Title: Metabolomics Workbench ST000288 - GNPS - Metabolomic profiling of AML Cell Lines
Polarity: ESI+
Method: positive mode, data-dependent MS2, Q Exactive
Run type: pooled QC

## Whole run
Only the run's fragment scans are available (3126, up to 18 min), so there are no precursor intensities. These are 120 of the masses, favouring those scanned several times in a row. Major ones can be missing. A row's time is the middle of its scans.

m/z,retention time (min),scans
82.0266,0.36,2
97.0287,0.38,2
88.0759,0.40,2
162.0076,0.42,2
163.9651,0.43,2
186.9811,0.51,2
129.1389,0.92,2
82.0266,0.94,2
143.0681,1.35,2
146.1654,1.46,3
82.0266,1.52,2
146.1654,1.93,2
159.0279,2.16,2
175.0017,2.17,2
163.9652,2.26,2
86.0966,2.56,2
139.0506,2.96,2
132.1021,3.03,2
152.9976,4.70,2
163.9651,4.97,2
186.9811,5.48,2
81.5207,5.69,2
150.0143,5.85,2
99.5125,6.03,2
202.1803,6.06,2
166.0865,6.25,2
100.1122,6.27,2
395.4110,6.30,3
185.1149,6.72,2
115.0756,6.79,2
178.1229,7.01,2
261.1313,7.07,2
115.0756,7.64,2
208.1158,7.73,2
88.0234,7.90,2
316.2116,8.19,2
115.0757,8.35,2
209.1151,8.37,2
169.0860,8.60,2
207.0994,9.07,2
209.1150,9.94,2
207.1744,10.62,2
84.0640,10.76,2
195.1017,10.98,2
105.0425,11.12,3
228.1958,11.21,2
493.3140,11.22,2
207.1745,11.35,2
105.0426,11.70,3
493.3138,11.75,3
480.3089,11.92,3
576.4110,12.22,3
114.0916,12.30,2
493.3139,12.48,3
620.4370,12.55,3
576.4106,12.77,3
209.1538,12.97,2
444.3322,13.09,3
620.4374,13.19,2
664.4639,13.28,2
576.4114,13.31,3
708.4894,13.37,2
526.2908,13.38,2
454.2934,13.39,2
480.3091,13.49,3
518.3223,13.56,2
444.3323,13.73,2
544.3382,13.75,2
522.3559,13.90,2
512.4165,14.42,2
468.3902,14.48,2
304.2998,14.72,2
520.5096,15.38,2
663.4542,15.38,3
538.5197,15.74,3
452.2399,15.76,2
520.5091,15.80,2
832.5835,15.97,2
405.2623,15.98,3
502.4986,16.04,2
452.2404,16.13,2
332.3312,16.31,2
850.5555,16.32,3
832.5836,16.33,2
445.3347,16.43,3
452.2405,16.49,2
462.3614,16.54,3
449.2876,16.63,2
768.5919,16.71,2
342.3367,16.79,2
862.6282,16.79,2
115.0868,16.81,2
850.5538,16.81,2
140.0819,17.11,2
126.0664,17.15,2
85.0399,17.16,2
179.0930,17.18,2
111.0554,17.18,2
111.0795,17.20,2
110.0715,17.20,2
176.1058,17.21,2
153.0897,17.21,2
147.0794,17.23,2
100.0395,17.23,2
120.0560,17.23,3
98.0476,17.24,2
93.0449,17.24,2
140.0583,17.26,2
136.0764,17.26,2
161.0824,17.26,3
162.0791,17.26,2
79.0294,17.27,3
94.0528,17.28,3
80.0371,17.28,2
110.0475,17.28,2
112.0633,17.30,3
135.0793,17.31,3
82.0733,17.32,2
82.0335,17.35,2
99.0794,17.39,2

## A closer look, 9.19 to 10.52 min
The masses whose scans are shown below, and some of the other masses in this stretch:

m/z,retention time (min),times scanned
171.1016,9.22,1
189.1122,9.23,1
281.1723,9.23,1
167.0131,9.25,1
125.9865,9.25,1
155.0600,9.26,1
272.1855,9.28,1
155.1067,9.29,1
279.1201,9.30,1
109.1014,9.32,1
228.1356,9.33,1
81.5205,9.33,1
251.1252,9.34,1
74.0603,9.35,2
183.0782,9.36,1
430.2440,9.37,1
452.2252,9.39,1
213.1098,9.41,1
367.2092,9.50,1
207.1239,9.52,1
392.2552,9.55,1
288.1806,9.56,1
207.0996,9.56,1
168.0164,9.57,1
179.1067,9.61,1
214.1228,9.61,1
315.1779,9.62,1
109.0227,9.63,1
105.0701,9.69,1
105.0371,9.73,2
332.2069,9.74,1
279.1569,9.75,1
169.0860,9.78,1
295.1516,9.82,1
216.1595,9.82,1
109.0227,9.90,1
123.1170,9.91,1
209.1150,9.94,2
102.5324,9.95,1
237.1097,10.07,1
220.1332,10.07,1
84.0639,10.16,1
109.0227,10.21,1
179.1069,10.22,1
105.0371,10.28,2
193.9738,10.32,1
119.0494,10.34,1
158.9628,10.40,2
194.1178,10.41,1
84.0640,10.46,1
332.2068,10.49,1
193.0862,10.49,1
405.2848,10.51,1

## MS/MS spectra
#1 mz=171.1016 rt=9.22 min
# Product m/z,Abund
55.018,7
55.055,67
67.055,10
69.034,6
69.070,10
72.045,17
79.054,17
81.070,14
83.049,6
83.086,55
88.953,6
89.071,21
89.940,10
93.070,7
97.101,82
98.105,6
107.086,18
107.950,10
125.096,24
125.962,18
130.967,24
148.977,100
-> Ion formula C9H15O3+; adduct and structure open. Estimated probability 1.00. Likely class: Lactones.
Peaks: 125.096 = C8H13O+ loss of CH2O2; 107.086 = C8H11+ loss of CH2O2 + H2O; 97.101 = C7H13+ loss of C2H2O3; 93.070 = C7H9+ loss of C2H6O3; 83.086 = C6H11+ loss of C3H4O3; 83.049 = C5H7O+ loss of C4H8O2; 81.070 = C6H9+ loss of C3H6O3; 79.054 = C6H7+ loss of C3H8O3; 69.070 = C5H9+; 69.034 = C4H5O+; 67.055 = C5H7+; 55.055 = C4H7+; 55.018 = C3H3O+

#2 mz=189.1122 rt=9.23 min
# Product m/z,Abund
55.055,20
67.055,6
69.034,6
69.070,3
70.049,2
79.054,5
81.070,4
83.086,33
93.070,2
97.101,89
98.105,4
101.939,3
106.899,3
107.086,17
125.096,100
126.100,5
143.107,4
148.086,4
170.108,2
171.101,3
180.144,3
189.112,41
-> [M+H]+, C9H16O4, O=C(O)CCCCCCCC(=O)O, Azelaic acid [level 2] Lipid shorthand: FA 9:1;O2. Class: Lipids and lipid-like molecules > Fatty Acyls.
Peaks: 189.112 = precursor; 143.107 = C8H15O2+ loss of CH2O2; 125.096 = C8H13O+ loss of CH2O2 + H2O; 107.086 = C8H11+; 97.101 = C7H13+ loss of C2H4O4; 93.070 = C7H9+; 83.086 = C6H11+; 81.070 = C6H9+; 79.054 = C6H7+; 69.070 = C5H9+; 69.034 = C4H5O+; 67.055 = C5H7+; 55.055 = C4H7+

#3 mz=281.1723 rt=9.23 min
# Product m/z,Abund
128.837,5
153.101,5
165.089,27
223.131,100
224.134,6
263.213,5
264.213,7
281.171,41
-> Likely formula C14H26O4 ([M+Na]+, ion C14H26NaO4+). Estimated probability 0.70.
Peaks: 281.171 = precursor; 223.131 = C11H20NaO3+ loss of C3H6O; 165.089 = C8H14NaO2+
Ranked candidates for C14H26O4 [M+Na]+: Valproate pivoxil, CCCC(CCC)C(=O)OCOC(=O)C(C)(C)C 0.23; none of these 0.77

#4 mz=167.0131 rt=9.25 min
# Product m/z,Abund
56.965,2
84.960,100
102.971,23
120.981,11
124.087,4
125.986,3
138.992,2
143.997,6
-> Likely inorganic or metal-containing ion. Estimated probability 0.80.

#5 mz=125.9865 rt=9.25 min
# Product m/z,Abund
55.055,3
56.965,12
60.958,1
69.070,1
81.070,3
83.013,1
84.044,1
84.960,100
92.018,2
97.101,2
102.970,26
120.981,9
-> Probably not a sample metabolite as such: calcium adduct ion, CaC3H4NO2+. Estimated probability 0.65.

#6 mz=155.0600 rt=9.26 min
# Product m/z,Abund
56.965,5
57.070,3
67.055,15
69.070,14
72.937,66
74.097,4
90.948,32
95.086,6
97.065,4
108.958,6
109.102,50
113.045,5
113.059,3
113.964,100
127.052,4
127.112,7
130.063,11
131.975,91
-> Unknown.

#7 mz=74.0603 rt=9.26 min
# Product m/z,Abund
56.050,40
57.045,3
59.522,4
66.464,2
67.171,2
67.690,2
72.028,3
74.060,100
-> Likely formula C3H7NO ([M+H]+, ion C3H8NO+). Estimated probability 0.77.
Peaks: 74.060 = precursor; 56.050 = C3H6N+ loss of H2O
Ranked candidates for C3H7NO [M+H]+: Acetone oxime, CC(C)=NO 0.26; 2-aminoprop-2-en-1-ol, C=C(N)CO 0.04; 1-methylaziridin-2-ol, CN1CC1O 0.04; none of these 0.66

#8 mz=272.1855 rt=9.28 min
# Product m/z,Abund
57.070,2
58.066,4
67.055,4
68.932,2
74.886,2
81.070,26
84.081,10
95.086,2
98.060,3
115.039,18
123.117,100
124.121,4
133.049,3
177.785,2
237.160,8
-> Ion formula C14H26NO4+; adduct and structure open. Estimated probability 1.00.
Peaks: 123.117 = C9H15+; 115.039 = C5H7O3+; 84.081 = C5H10N+; 81.070 = C6H9+; 67.055 = C5H7+

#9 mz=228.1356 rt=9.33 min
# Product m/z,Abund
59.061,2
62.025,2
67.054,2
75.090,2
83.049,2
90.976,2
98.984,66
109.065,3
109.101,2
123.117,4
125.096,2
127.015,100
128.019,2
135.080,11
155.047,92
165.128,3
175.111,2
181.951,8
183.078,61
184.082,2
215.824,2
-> Likely formula C8H19O4P ([M+NH4]+, ion C8H23NO4P+). Estimated probability 0.96. Likely class: Organic phosphoric acids and derivatives.
Peaks: 183.078 = C6H16O4P+ loss of C2H7N; 155.047 = C4H12O4P+ loss of C4H11N; 127.015 = C2H8O4P+; 98.984 = H4O4P+
Ranked candidates for C8H19O4P [M+NH4]+: butyl diethyl phosphate, CCCCOP(=O)(OCC)OCC 0.40; diethyl 2-methylpropyl phosphate, CCOP(=O)(OCC)OCC(C)C 0.03; none of these 0.57

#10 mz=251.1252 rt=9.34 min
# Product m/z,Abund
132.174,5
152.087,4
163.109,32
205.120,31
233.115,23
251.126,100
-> Likely formula C12H20O4 ([M+Na]+, ion C12H20NaO4+). Estimated probability 0.72.
Peaks: 251.126 = precursor; 233.115 = C12H18NaO3+ loss of H2O; 205.120 = C11H18NaO2+ loss of CH2O2; 163.109 = C9H16NaO+ loss of C3H4O3

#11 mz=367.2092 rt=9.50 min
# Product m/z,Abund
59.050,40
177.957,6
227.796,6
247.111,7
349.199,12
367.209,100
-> Ion formula C18H32NaO6+; adduct and structure open. Estimated probability 0.95.
Peaks: 367.209 = precursor; 349.199 = C18H30NaO5+ loss of H2O; 59.050 = C3H7O+
Ranked candidates for C18H32O6 [M+Na]+: bis(2-hydroxypropyl) 2-[(E)-oct-2-enyl]butanedioate, CCCCCC=CCC(CC(=O)OCC(C)O)C(=O)OCC(C)O 0.06; bis(2-hydroxypropyl) 2-[(E)-oct-3-enyl]butanedioate, CCCCC=CCCC(CC(=O)OCC(C)O)C(=O)OCC(C)O 0.05; bis(2-hydroxypropyl) 2-[(E)-oct-4-enyl]butanedioate, CCCC=CCCCC(CC(=O)OCC(C)O)C(=O)OCC(C)O 0.03; bis(2-hydroxypropyl) 2-[(E)-oct-5-enyl]butanedioate, CCC=CCCCCC(CC(=O)OCC(C)O)C(=O)OCC(C)O 0.03; bis(2-hydroxypropyl) 2-[(E)-oct-6-enyl]butanedioate, CC=CCCCCCC(CC(=O)OCC(C)O)C(=O)OCC(C)O 0.03; none of these 0.80

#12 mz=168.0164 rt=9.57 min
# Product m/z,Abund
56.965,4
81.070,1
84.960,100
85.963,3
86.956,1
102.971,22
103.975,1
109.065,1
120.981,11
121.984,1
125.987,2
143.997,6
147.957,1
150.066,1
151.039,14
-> Likely inorganic or metal-containing ion. Estimated probability 0.80.

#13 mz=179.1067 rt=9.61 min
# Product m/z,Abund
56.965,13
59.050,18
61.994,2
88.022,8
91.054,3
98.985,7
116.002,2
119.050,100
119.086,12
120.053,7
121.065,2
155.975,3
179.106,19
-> Likely formula C11H14O2 ([M+H]+, ion C11H15O2+). Estimated probability 0.91.
Peaks: 179.106 = precursor; 119.086 = C9H11+ loss of C2H4O2; 119.050 = C8H7O+ loss of C3H8O; 59.050 = C3H7O+

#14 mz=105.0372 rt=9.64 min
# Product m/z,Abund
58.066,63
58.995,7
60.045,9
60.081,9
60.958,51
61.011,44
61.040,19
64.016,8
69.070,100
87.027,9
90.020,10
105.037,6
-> Ion formula C4H9OS+; adduct and structure open. This scan alone may not settle the call. Some main peaks are unassigned, so the spectrum may be mixed.

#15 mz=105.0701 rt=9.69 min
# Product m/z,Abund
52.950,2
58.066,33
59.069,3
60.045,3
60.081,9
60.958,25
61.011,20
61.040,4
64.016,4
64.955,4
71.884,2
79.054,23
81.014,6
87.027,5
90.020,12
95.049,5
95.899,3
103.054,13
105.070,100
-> Tentative composition C8H9+.

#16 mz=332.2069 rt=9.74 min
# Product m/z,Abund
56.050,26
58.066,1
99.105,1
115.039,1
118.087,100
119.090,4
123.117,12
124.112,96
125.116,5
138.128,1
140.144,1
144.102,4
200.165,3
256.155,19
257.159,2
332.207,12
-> Tentative composition C16H30NO6+. Estimated probability 0.84.
Peaks: 332.207 = precursor; 256.155 = C13H22NO4+ loss of C3H8O2; 144.102 = C7H14NO2+; 124.112 = C8H14N+; 123.117 = C9H15+; 118.087 = C5H12NO2+; 56.050 = C3H6N+

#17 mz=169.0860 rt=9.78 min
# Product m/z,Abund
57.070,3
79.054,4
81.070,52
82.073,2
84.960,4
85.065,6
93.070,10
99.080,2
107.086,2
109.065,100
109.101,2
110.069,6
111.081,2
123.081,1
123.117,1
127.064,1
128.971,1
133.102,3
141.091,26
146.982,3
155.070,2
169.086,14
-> Ion formula C9H13O3+; adduct and structure open. Estimated probability 1.00.
Peaks: 169.086 = precursor; 141.091 = C8H13O2+ loss of CO; 109.065 = C7H9O+ loss of C2H4O2; 93.070 = C7H9+ loss of C2H4O3; 85.065 = C5H9O+ loss of C4H4O2; 81.070 = C6H9+ loss of C3H4O3; 79.054 = C6H7+ loss of C3H6O3

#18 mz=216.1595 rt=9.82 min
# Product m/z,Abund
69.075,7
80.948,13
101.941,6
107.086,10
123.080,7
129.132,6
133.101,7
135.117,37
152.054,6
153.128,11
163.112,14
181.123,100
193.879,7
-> Ion formula C11H22NO3+; adduct and structure open. Estimated probability 0.99.
Peaks: 181.123 = C11H17O2+ loss of H2O + NH3; 163.112 = C11H15O+ loss of 2 H2O + NH3; 153.128 = C10H17O+ loss of CH5NO2; 135.117 = C10H15+; 133.101 = C10H13+; 123.080 = C8H11O+; 107.086 = C8H11+

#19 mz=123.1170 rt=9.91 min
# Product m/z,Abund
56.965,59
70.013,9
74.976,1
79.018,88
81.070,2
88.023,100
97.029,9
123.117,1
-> Tentative composition C9H15+. Some main peaks are unassigned, so the spectrum may be mixed.

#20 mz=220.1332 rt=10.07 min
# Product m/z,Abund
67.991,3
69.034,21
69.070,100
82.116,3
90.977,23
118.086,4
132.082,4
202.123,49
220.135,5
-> Likely formula C13H17NO2 ([M+H]+, ion C13H18NO2+). Estimated probability 0.90.
Peaks: 220.135 = precursor; 202.123 = C13H16NO+ loss of H2O; 69.070 = C5H9+; 69.034 = C4H5O+

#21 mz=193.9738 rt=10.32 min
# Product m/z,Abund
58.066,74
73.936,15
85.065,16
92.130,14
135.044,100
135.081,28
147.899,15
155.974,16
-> Unknown.

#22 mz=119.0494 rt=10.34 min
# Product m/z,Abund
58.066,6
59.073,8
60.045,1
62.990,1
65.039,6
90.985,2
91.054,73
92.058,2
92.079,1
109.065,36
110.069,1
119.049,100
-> Ion formula C8H7O+; adduct and structure open. Estimated probability 1.00.
Peaks: 119.049 = precursor; 91.054 = C7H7+ loss of CO; 65.039 = C5H5+ loss of C3H2O

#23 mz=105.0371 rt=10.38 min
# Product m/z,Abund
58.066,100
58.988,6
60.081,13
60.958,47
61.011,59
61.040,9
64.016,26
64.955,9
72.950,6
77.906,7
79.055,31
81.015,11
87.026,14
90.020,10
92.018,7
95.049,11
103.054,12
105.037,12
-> Ion formula C4H9OS+; adduct and structure open. This scan alone may not settle the call.

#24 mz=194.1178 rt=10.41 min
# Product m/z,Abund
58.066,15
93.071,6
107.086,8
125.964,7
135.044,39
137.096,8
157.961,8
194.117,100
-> Likely formula C11H15NO2 ([M+H]+, ion C11H16NO2+). Estimated probability 0.95.
Peaks: 194.117 = precursor; 137.096 = C9H13O+ loss of C2H3NO; 135.044 = C8H7O2+ loss of C3H9N; 107.086 = C8H11+ loss of C3H5NO2; 93.071 = C7H9+; 58.066 = C3H8N+
Ranked candidates for C11H15NO2 [M+H]+: 1,3-Benzodioxolylbutanamine, CCC(N)Cc1ccc2c(c1)OCO2 0.10; CNC(C)Cc1cccc(C(=O)O)c1 (in silico) 0.04; none of these 0.86

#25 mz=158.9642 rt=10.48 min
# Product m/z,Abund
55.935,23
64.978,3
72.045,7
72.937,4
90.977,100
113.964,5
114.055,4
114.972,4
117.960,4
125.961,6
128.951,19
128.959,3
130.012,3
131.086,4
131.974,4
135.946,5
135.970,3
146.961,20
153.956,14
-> Likely salt cluster ion. Estimated probability 0.80.

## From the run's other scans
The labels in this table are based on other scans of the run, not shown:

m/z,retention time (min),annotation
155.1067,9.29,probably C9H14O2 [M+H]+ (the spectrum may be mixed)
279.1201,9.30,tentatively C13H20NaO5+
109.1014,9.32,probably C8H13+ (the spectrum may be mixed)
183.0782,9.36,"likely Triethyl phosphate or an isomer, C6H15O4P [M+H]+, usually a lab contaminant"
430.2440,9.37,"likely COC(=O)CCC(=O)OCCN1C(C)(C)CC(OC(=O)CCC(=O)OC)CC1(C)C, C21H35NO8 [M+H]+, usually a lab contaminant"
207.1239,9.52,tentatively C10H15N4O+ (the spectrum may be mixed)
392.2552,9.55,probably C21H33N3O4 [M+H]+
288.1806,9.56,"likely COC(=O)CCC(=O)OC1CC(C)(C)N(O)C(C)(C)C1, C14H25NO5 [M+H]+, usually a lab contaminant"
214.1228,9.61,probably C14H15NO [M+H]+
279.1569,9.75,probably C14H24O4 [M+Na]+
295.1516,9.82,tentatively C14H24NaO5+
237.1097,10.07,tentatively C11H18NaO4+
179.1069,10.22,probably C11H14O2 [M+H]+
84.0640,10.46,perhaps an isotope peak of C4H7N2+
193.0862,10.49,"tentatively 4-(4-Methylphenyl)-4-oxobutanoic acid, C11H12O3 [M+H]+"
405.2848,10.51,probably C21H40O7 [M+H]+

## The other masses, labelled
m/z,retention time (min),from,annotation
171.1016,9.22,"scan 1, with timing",probably [M+H-H2O]+ of the molecule that gives 189.1122 (putatively Azelaic acid)
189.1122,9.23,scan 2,"putatively Azelaic acid, C9H16O4 [M+H]+"
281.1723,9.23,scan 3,probably C14H26O4 [M+Na]+
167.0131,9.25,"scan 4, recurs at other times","probably an inorganic or metal-containing ion (perhaps background, or a peak's tail)"
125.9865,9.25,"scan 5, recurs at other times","probably a calcium adduct ion (perhaps background, or a peak's tail)"
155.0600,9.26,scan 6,unlabelled
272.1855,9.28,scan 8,C14H26NO4+
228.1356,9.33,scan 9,probably C8H19O4P [M+NH4]+
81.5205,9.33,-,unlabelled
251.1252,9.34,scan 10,probably C12H20O4 [M+Na]+
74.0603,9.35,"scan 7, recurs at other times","probably C3H7NO [M+H]+ (perhaps background, or a peak's tail)"
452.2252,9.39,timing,"probably [M+Na]+ of the molecule that gives 430.2440 (C21H35NO8), usually a lab contaminant"
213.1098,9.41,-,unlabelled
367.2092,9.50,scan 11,C18H32NaO6+
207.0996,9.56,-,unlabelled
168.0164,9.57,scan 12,probably an inorganic or metal-containing ion
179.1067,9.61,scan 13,probably C11H14O2 [M+H]+
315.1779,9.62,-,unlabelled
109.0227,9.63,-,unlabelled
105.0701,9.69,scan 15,tentatively C8H9+
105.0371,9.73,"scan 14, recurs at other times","probably C4H9OS+ (the spectrum may be mixed) (perhaps background, or a peak's tail)"
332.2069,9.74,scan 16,tentatively C16H30NO6+
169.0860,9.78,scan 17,C9H13O3+
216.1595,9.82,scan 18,C11H22NO3+
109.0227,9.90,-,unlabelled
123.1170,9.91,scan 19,tentatively C9H15+ (the spectrum may be mixed)
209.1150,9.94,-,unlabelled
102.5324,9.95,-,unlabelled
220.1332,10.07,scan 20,probably C13H17NO2 [M+H]+
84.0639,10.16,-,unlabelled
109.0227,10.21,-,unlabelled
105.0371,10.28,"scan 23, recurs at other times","probably C4H9OS+ (perhaps background, or a peak's tail)"
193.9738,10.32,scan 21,unlabelled
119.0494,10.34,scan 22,C8H7O+
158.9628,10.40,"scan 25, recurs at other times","probably a salt cluster ion (perhaps background, or a peak's tail)"
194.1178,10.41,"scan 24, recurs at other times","probably C11H15NO2 [M+H]+ (perhaps background, or a peak's tail)"
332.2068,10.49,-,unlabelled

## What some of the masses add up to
- At 9.23 min, 2 masses probably come from one molecule, putatively Azelaic acid (C9H16O4): 189.1122 [M+H]+ and 171.1016 [M+H-H2O]+.
- At 9.37 min, 2 masses probably come from one molecule, likely COC(=O)CCC(=O)OCCN1C(C)(C)CC(OC(=O)CCC(=O)OC)CC1(C)C (C21H35NO8), usually a lab contaminant: 430.2440 [M+H]+ and 452.2252 [M+Na]+.